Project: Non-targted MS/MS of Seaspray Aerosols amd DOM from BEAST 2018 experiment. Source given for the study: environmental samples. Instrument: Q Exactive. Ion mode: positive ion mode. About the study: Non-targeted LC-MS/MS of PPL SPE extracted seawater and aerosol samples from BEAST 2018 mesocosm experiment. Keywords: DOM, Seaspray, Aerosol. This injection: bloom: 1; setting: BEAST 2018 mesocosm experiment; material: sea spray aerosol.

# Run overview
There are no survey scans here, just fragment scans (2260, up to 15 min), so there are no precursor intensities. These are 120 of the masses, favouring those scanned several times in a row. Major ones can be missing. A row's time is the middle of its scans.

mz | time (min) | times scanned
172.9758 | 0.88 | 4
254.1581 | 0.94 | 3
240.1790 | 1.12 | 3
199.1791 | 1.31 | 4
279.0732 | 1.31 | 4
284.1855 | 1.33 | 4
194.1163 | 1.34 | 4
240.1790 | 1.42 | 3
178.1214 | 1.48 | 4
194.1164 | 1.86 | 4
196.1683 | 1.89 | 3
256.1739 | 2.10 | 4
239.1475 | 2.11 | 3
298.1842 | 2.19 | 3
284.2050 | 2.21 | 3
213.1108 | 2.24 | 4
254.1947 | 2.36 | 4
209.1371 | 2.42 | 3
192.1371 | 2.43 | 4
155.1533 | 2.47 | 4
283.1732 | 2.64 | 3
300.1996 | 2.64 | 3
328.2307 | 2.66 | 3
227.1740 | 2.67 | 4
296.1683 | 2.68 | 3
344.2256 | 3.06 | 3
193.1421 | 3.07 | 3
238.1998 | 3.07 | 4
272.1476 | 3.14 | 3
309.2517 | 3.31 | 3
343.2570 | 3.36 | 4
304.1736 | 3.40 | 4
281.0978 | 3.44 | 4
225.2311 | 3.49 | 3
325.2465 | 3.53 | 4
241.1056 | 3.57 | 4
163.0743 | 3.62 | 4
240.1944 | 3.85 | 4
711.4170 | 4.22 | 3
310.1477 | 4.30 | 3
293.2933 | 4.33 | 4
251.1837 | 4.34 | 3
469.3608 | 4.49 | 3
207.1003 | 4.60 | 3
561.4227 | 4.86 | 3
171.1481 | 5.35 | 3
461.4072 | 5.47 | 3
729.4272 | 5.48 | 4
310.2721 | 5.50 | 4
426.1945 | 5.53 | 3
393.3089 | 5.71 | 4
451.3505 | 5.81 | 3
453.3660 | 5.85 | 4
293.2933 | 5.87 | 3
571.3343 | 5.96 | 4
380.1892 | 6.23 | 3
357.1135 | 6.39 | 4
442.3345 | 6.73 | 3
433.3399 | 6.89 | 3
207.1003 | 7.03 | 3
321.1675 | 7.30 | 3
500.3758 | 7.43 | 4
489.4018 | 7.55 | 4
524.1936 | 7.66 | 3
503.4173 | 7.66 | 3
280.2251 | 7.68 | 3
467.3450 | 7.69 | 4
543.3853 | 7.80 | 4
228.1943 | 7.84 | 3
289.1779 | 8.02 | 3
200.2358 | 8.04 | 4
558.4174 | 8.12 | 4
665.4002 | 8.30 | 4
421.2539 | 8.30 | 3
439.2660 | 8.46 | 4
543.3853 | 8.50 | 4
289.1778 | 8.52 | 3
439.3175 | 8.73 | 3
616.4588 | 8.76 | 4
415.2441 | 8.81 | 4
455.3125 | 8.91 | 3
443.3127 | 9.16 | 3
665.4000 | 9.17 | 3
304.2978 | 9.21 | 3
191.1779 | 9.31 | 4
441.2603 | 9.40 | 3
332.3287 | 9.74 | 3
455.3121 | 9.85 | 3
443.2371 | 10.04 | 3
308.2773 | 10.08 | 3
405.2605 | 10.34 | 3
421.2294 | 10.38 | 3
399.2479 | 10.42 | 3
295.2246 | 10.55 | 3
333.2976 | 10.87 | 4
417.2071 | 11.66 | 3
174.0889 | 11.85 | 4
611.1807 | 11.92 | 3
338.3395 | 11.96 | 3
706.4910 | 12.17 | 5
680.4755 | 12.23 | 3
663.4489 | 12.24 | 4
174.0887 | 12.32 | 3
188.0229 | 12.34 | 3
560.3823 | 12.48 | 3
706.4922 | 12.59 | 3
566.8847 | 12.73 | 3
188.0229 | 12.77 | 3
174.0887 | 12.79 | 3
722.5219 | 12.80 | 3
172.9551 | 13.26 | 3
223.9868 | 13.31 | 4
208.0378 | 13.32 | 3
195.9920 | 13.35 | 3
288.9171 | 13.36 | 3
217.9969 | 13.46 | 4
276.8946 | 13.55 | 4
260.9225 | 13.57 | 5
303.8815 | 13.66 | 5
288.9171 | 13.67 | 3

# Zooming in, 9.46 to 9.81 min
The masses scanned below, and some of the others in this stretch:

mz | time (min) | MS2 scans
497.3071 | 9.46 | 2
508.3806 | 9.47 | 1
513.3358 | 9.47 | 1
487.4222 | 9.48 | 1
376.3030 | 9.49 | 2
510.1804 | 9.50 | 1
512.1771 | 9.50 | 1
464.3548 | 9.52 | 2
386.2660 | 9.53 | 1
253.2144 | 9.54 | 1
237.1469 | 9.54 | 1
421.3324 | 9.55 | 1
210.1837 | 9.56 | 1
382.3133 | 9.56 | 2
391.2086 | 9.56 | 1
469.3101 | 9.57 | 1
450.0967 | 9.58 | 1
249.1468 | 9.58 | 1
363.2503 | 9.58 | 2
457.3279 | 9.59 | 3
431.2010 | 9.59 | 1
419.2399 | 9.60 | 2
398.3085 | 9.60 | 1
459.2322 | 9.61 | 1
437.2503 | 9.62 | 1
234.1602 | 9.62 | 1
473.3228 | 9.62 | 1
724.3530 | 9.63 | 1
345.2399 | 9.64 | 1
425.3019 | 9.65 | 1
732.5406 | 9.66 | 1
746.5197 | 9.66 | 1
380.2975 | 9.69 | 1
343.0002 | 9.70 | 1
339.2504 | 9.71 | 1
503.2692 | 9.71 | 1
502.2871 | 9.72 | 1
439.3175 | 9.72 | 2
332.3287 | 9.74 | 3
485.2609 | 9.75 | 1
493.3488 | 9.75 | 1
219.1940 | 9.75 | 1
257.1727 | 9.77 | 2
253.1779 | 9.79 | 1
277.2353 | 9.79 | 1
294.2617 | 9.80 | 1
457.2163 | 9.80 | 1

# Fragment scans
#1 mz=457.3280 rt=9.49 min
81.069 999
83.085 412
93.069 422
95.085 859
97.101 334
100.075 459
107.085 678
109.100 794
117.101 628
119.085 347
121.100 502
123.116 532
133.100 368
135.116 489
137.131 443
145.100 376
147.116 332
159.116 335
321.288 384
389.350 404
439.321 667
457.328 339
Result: Composition C29H45O4+; not identified further.
Annotated peaks: 457.328: precursor; 159.116: C12H15+; 147.116: C11H15+; 145.100: C11H13+; 137.131: C10H17+; 135.116: C10H15+; 133.100: C10H13+; 123.116: C9H15+; 121.100: C9H13+; 119.085: C9H11+; 109.100: C8H13+; 107.085: C8H11+; 97.101: C7H13+; 95.085: C7H11+; 93.069: C7H9+; 83.085: C6H11+; 81.069: C6H9+

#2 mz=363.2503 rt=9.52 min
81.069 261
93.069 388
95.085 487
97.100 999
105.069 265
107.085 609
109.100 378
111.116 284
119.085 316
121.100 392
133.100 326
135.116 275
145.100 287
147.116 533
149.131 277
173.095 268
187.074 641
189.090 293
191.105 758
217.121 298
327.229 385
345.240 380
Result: Composition C22H35O4+; not identified further.
Annotated peaks: 345.240: C22H33O3+ (loss of H2O); 327.229: C22H31O2+ (loss of 2 H2O); 217.121: C14H17O2+ (loss of C8H18O2); 191.105: C12H15O2+ (loss of C10H20O2); 189.090: C12H13O2+ (loss of C10H22O2); 187.074: C12H11O2+; 173.095: C12H13O+ (loss of C10H22O3); 149.131: C11H17+; 147.116: C11H15+; 145.100: C11H13+; 135.116: C10H15+; 133.100: C10H13+; 121.100: C9H13+; 119.085: C9H11+; 111.116: C8H15+; 109.100: C8H13+; 107.085: C8H11+; 105.069: C8H9+; 97.100: C7H13+; 95.085: C7H11+; 93.069: C7H9+; 81.069: C6H9+

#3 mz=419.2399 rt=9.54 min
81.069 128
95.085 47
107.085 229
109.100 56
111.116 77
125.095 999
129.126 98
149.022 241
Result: Ion formula probably C24H35O6+.
Annotated peaks: 149.022: C8H5O3+; 129.126: C8H17O+; 125.095: C8H13O+; 111.116: C8H15+; 109.100: C8H13+; 107.085: C8H11+; 95.085: C7H11+; 81.069: C6H9+

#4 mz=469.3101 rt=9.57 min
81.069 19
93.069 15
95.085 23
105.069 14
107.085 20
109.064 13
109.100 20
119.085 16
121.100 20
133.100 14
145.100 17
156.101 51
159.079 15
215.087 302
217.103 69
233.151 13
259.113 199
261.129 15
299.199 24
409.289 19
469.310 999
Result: C24H46NaO7+; most likely C24H46O7 as [M+Na]+. No structure assigned. This ion alone may not settle the call.
Annotated peaks: 469.310: precursor; 409.289: C22H42NaO5+ (loss of C2H4O2); 261.129: C10H22NaO6+; 259.113: C10H20NaO6+; 233.151: C15H21O2+; 217.103: C8H18NaO5+; 215.087: C8H16NaO5+; 159.079: C11H11O+; 145.100: C11H13+; 133.100: C10H13+; 121.100: C9H13+; 119.085: C9H11+; 109.100: C8H13+; 109.064: C7H9O+; 107.085: C8H11+; 105.069: C8H9+; 95.085: C7H11+; 93.069: C7H9+; 81.069: C6H9+

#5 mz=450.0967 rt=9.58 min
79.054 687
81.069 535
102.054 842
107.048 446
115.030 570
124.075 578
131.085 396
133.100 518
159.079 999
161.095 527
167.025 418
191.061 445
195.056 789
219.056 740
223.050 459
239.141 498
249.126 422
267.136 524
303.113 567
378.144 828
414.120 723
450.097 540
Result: Mass differences fit HCl to 414.120. By mass alone: 133.100 C10H13+, 131.085 C10H11+, 124.075 C7H10NO+, 107.048 C7H7O+, 102.054 C4H8NO2+, 81.069 C6H9+, 79.054 C6H7+.

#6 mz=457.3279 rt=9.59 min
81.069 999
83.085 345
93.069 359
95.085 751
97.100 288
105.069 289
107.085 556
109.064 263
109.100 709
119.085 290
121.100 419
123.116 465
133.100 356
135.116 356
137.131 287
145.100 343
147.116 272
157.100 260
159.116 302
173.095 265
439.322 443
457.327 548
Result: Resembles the [M+H]+ spectrum of Ergosterol peroxide (CC(C)C(C)C=CC(C)C1CCC2C1(C)CCC1C23C=CC2(CC(O)CCC12C)OO3, m/z 429.3363); the precursor differs by +CO. That gives C29H44O4 ([M+H]+). The formula is firmer than the structure.
Annotated peaks: 457.327: precursor; 173.095: C12H13O+; 159.116: C12H15+; 157.100: C12H13+; 147.116: C11H15+; 145.100: C11H13+; 137.131: C10H17+; 135.116: C10H15+; 133.100: C10H13+; 123.116: C9H15+; 121.100: C9H13+; 119.085: C9H11+; 109.100: C8H13+; 109.064: C7H9O+; 107.085: C8H11+; 105.069: C8H9+; 97.100: C7H13+; 95.085: C7H11+; 93.069: C7H9+; 83.085: C6H11+; 81.069: C6H9+

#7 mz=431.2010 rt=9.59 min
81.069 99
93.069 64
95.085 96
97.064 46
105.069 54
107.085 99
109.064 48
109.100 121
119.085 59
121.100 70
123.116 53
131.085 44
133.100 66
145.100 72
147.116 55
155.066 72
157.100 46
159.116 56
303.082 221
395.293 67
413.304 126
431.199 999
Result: C22H32NaO7+; most likely C22H32O7 as [M+Na]+. No structure assigned.
Annotated peaks: 431.199: precursor; 303.082: C14H16NaO6+ (loss of C8H16O); 159.116: C12H15+; 157.100: C12H13+; 155.066: C6H12NaO3+; 147.116: C11H15+; 145.100: C11H13+; 133.100: C10H13+; 131.085: C10H11+; 123.116: C9H15+; 121.100: C9H13+; 119.085: C9H11+; 109.100: C8H13+; 109.064: C7H9O+; 107.085: C8H11+; 105.069: C8H9+; 97.064: C6H9O+; 95.085: C7H11+; 93.069: C7H9+; 81.069: C6H9+

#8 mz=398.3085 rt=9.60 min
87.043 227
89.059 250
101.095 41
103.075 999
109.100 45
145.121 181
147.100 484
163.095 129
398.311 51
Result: C19H44NO7+; most likely C19H40O7 as [M+NH4]+. No structure assigned.
Annotated peaks: 398.311: precursor; 163.095: C7H15O4+; 147.100: C7H15O3+; 145.121: C8H17O2+; 109.100: C8H13+; 103.075: C5H11O2+; 101.095: C6H13O+; 89.059: C4H9O2+; 87.043: C4H7O2+

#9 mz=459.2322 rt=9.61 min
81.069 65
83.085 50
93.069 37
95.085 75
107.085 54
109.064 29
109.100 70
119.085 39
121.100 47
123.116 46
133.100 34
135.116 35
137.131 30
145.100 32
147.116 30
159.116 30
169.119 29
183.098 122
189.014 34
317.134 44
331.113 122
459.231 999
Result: C24H36NaO7+; most likely C24H36O7 as [M+Na]+. No structure assigned.
Annotated peaks: 459.231: precursor; 331.113: C16H20NaO6+ (loss of C8H16O); 317.134: C16H22NaO5+ (loss of C8H14O2); 189.014: C8H6NaO4+; 183.098: C8H16NaO3+; 169.119: C8H18NaO2+; 159.116: C12H15+; 147.116: C11H15+; 145.100: C11H13+; 137.131: C10H17+; 135.116: C10H15+; 133.100: C10H13+; 123.116: C9H15+; 121.100: C9H13+; 119.085: C9H11+; 109.100: C8H13+; 109.064: C7H9O+; 107.085: C8H11+; 95.085: C7H11+; 93.069: C7H9+; 83.085: C6H11+; 81.069: C6H9+

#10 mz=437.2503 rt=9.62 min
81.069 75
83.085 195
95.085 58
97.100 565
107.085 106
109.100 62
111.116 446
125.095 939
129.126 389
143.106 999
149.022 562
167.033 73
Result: Elutes with scan 9, and the two masses fit one molecule, C24H36O7, as [M+Na]+ there and [M+H]+ here. So this ion is probably C24H37O7+.
Annotated peaks: 167.033: C8H7O4+; 149.022: C8H5O3+; 143.106: C8H15O2+; 129.126: C8H17O+; 125.095: C8H13O+; 111.116: C8H15+; 109.100: C8H13+; 107.085: C8H11+; 97.100: C7H13+; 95.085: C7H11+; 83.085: C6H11+; 81.069: C6H9+

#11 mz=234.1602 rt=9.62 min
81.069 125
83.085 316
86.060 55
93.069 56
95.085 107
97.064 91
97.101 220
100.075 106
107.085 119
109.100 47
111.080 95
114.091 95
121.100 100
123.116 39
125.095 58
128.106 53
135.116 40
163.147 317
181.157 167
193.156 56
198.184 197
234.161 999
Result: Ion formula probably C12H25ClNO+.
Annotated peaks: 234.161: precursor; 198.184: C12H24NO+ (loss of HCl); 128.106: C7H14NO+ (loss of C5H11Cl); 125.095: C8H13O+; 123.116: C9H15+; 121.100: C9H13+; 114.091: C6H12NO+ (loss of C6H13Cl); 111.080: C7H11O+; 109.100: C8H13+; 107.085: C8H11+; 100.075: C5H10NO+ (loss of C7H15Cl); 97.101: C7H13+ (loss of C5H12ClNO); 97.064: C6H9O+; 95.085: C7H11+; 93.069: C7H9+; 86.060: C4H8NO+ (loss of C8H17Cl); 83.085: C6H11+ (loss of C6H14ClNO); 81.069: C6H9+

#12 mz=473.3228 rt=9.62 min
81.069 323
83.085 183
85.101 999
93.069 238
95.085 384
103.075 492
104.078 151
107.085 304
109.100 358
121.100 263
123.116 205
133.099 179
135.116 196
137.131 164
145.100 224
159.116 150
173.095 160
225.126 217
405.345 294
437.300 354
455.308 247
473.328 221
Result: Composition C29H45O5+; not identified further.
Annotated peaks: 473.328: precursor; 225.126: C16H17O+; 173.095: C12H13O+; 159.116: C12H15+; 145.100: C11H13+; 137.131: C10H17+; 135.116: C10H15+; 123.116: C9H15+; 121.100: C9H13+; 109.100: C8H13+; 107.085: C8H11+; 103.075: C5H11O2+; 95.085: C7H11+; 93.069: C7H9+; 85.101: C6H13+; 83.085: C6H11+; 81.069: C6H9+

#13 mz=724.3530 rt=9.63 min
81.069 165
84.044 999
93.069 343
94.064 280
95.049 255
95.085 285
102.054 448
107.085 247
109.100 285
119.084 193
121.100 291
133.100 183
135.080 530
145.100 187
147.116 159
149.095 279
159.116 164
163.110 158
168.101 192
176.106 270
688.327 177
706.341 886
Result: Mass differences fit H2O to 706.341. Tentative formulas, best first: C40H49F3N3O6+, score 0.86; C33H58NO14S+, score 0.13. If right, neutral C40H48F3N3O6, [M+H]+. Under C40H49F3N3O6+: fragments: 706.341 C40H47F3N3O5+, 163.110 C11H15O+, 159.116 C12H15+, 149.095 C10H13O+, 147.116 C11H15+, 145.100 C11H13+, 133.100 C10H13+, 121.100 C9H13+, 119.084 C9H11+, 109.100 C8H13+, 107.085 C8H11+, 102.054 C4H8NO2+, 95.085 C7H11+, 95.049 C6H7O+, 94.064 C6H8N+, 93.069 C7H9+, 84.044 C4H6NO+, 81.069 C6H9+.

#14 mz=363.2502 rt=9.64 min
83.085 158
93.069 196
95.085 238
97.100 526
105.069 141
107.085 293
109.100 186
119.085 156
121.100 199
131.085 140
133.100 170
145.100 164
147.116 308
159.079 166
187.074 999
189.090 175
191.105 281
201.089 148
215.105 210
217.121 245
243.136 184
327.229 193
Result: Composition C22H35O4+; not identified further.
Annotated peaks: 327.229: C22H31O2+ (loss of 2 H2O); 217.121: C14H17O2+ (loss of C8H18O2); 191.105: C12H15O2+ (loss of C10H20O2); 189.090: C12H13O2+ (loss of C10H22O2); 187.074: C12H11O2+; 159.079: C11H11O+; 147.116: C11H15+; 145.100: C11H13+; 133.100: C10H13+; 131.085: C10H11+; 121.100: C9H13+; 119.085: C9H11+; 109.100: C8H13+; 107.085: C8H11+; 105.069: C8H9+; 97.100: C7H13+; 95.085: C7H11+; 93.069: C7H9+; 83.085: C6H11+

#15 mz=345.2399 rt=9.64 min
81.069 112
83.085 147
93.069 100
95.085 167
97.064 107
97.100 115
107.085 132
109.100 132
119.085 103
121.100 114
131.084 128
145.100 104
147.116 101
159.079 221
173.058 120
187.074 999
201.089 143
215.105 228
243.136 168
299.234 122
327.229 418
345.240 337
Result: Composition C22H33O3+; not identified further.
Annotated peaks: 345.240: precursor; 327.229: C22H31O2+ (loss of H2O); 299.234: C21H31O+ (loss of CH2O2); 243.136: C16H19O2+ (loss of C6H14O); 215.105: C14H15O2+ (loss of C8H18O); 201.089: C13H13O2+ (loss of C9H20O); 187.074: C12H11O2+ (loss of C10H22O); 173.058: C11H9O2+ (loss of C11H24O); 159.079: C11H11O+ (loss of C11H22O2); 147.116: C11H15+ (loss of C11H18O3); 145.100: C11H13+; 131.084: C10H11+; 121.100: C9H13+; 119.085: C9H11+; 109.100: C8H13+; 107.085: C8H11+; 97.100: C7H13+; 97.064: C6H9O+; 95.085: C7H11+; 93.069: C7H9+; 83.085: C6H11+; 81.069: C6H9+

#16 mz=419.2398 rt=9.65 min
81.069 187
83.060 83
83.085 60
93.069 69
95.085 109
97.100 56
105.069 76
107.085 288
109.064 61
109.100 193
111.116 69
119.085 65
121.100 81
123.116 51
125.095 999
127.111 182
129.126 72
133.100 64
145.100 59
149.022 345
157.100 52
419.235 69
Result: Ion formula probably C24H35O6+.
Annotated peaks: 419.235: precursor; 157.100: C12H13+; 149.022: C8H5O3+; 145.100: C11H13+; 133.100: C10H13+; 129.126: C8H17O+; 127.111: C8H15O+; 125.095: C8H13O+; 123.116: C9H15+; 121.100: C9H13+; 119.085: C9H11+; 111.116: C8H15+; 109.100: C8H13+; 109.064: C7H9O+; 107.085: C8H11+; 105.069: C8H9+; 97.100: C7H13+; 95.085: C7H11+; 93.069: C7H9+; 83.085: C6H11+; 81.069: C6H9+

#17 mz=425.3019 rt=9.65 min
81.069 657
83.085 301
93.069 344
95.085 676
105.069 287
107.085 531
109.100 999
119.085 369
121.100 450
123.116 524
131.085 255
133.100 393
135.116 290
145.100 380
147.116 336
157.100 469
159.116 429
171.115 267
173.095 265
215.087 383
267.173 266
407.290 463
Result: Composition C28H41O3+; not identified further.
Annotated peaks: 267.173: C19H23O+ (loss of C9H18O2); 173.095: C12H13O+; 171.115: C13H15+; 159.116: C12H15+; 157.100: C12H13+; 147.116: C11H15+; 145.100: C11H13+; 135.116: C10H15+; 133.100: C10H13+; 131.085: C10H11+; 123.116: C9H15+; 121.100: C9H13+; 119.085: C9H11+; 109.100: C8H13+; 107.085: C8H11+; 105.069: C8H9+; 95.085: C7H11+; 93.069: C7H9+; 83.085: C6H11+; 81.069: C6H9+

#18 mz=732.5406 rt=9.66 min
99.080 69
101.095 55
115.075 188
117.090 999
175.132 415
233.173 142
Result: [M+NH4]+ of C36H74O13, probably PPG (12), CC(O)COC(C)COC(C)COC(C)COC(C)COC(C)COC(C)COC(C)COC(C)COC(C)COC(C)COC(C)CO.
Chance of each structure for C36H74O13 [M+NH4]+: PPG (12), CC(O)COC(C)COC(C)COC(C)COC(C)COC(C)COC(C)COC(C)COC(C)COC(C)COC(C)COC(C)CO, p=89%; none of these, p=11%
Annotated peaks: 233.173: C12H25O4+; 175.132: C9H19O3+; 117.090: C6H13O2+; 115.075: C6H11O2+; 101.095: C6H13O+; 99.080: C6H11O+

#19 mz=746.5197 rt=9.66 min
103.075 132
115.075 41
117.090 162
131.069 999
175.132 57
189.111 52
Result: C36H76NO14+; most likely C36H72O14 as [M+NH4]+. No structure assigned.
Chance of each structure for C36H72O14 [M+NH4]+: CC(O)COC(C)COC(C)COC(C)COC(C)COC(C)COC(C)COC(C)COC(C)COC(C)COC(C)COC(C)C(=O)O (in silico), p=10%; CC(O)COC(C)COC(C)COC(C)COC(C)COC(C)COC(C)COC(C)COC(C)COC(C)COC(C)COCCC(=O)O, p=5%; none of these, p=85%
Annotated peaks: 189.111: C9H17O4+; 175.132: C9H19O3+; 131.069: C6H11O3+; 117.090: C6H13O2+; 115.075: C6H11O2+; 103.075: C5H11O2+

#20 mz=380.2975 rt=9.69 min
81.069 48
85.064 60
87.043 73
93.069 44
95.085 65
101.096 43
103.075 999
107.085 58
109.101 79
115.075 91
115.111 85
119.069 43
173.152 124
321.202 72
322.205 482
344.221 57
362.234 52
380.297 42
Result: Ion formula probably C19H42NO6+. This ion alone may not settle the call.
Annotated peaks: 380.297: precursor; 173.152: C10H21O2+; 119.069: C5H11O3+; 115.111: C7H15O+; 115.075: C6H11O2+; 109.101: C8H13+; 107.085: C8H11+; 103.075: C5H11O2+; 101.096: C6H13O+; 95.085: C7H11+; 93.069: C7H9+; 87.043: C4H7O2+; 85.064: C5H9O+; 81.069: C6H9+

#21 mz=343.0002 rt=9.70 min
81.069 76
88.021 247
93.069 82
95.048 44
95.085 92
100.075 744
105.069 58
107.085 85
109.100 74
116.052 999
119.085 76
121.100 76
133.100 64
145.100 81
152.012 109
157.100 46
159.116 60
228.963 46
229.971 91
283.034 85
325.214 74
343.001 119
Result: By mass alone: 133.100 C10H13+, 121.100 C9H13+, 119.085 C9H11+, 109.100 C8H13+, 107.085 C8H11+, 105.069 C8H9+, 100.075 C5H10NO+, 95.085 C7H11+, 93.069 C7H9+, 81.069 C6H9+. Tentative formulas, best first: C10H12N2NaO6S2+, score 0.10.

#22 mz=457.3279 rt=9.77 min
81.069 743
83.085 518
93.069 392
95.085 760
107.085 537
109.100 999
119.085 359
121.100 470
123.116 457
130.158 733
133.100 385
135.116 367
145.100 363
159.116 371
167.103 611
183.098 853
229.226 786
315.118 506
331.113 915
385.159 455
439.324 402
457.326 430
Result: Ion formula probably C29H45O4+.
Annotated peaks: 457.326: precursor; 159.116: C12H15+; 145.100: C11H13+; 135.116: C10H15+; 133.100: C10H13+; 123.116: C9H15+; 121.100: C9H13+; 119.085: C9H11+; 109.100: C8H13+; 107.085: C8H11+; 95.085: C7H11+; 93.069: C7H9+; 83.085: C6H11+; 81.069: C6H9+

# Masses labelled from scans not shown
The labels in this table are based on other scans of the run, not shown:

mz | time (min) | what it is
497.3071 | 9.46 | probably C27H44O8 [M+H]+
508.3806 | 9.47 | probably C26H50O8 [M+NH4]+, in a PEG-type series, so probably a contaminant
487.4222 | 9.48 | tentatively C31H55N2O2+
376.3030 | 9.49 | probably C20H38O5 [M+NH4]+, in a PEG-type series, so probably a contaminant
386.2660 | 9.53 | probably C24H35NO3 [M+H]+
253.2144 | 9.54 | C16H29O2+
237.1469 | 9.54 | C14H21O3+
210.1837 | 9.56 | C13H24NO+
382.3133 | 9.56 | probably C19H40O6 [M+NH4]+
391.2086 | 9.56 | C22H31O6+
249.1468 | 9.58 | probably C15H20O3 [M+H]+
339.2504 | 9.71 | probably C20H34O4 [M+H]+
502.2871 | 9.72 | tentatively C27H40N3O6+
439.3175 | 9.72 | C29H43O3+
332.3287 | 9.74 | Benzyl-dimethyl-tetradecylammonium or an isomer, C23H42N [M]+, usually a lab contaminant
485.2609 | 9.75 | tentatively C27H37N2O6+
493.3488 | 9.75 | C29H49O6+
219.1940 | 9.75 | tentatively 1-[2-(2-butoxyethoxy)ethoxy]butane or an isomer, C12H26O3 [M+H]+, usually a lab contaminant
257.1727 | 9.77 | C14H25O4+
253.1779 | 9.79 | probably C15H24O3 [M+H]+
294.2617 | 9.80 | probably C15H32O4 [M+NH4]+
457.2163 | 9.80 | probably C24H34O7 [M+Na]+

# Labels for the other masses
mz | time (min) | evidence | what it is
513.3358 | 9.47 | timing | probably [M+Na]+ of the molecule that gives 508.3806 (C26H50O8), in a PEG-type series, so probably a contaminant
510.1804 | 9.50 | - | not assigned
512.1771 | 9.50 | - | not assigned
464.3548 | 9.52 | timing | probably [M+NH4]+ of the molecule that gives 469.3101 (C24H46O7)
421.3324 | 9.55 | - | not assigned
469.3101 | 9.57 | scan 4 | probably C24H46O7 [M+Na]+
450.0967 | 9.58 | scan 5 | not assigned
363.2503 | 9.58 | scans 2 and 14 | C22H35O4+
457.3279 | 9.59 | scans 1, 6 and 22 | probably C29H44O4 [M+H]+
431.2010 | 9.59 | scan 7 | probably C22H32O7 [M+Na]+
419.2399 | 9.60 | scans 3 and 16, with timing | probably [M+H-H2O]+ of the molecule that gives 437.2503 (C24H36O7)
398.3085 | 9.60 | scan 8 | probably C19H40O7 [M+NH4]+
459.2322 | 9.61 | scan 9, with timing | probably [M+Na]+ of the molecule that gives 437.2503 (C24H36O7)
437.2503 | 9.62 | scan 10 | probably C24H36O7 [M+H]+
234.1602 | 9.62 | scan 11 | tentatively C12H25ClNO+
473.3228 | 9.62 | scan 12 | C29H45O5+
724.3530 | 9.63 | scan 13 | not assigned
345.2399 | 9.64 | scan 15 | C22H33O3+
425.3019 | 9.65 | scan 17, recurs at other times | C28H41O3+ (perhaps background, or a peak's tail)
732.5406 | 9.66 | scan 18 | likely PPG (12), C36H74O13 [M+NH4]+, usually a lab contaminant
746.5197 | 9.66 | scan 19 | probably C36H72O14 [M+NH4]+
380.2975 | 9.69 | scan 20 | tentatively C19H42NO6+
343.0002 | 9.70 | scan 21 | not assigned
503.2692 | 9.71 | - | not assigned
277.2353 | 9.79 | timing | probably [M+H]+ of the molecule that gives 294.2617 (C15H32O4)

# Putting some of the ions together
- At 9.47 min, 2 masses probably come from one molecule, C26H50O8, in a PEG-type series, so probably a contaminant: 508.3806 [M+NH4]+ and 513.3358 [M+Na]+.
- At 9.57 min, 2 masses probably come from one molecule, C24H46O7: 469.3101 [M+Na]+ and 464.3548 [M+NH4]+.
- At 9.62 min, 3 masses probably come from one molecule, C24H36O7: 437.2503 [M+H]+, 459.2322 [M+Na]+ and 419.2399 [M+H-H2O]+.
- At 9.80 min, 2 masses probably come from one molecule, C15H32O4: 294.2617 [M+NH4]+ and 277.2353 [M+H]+.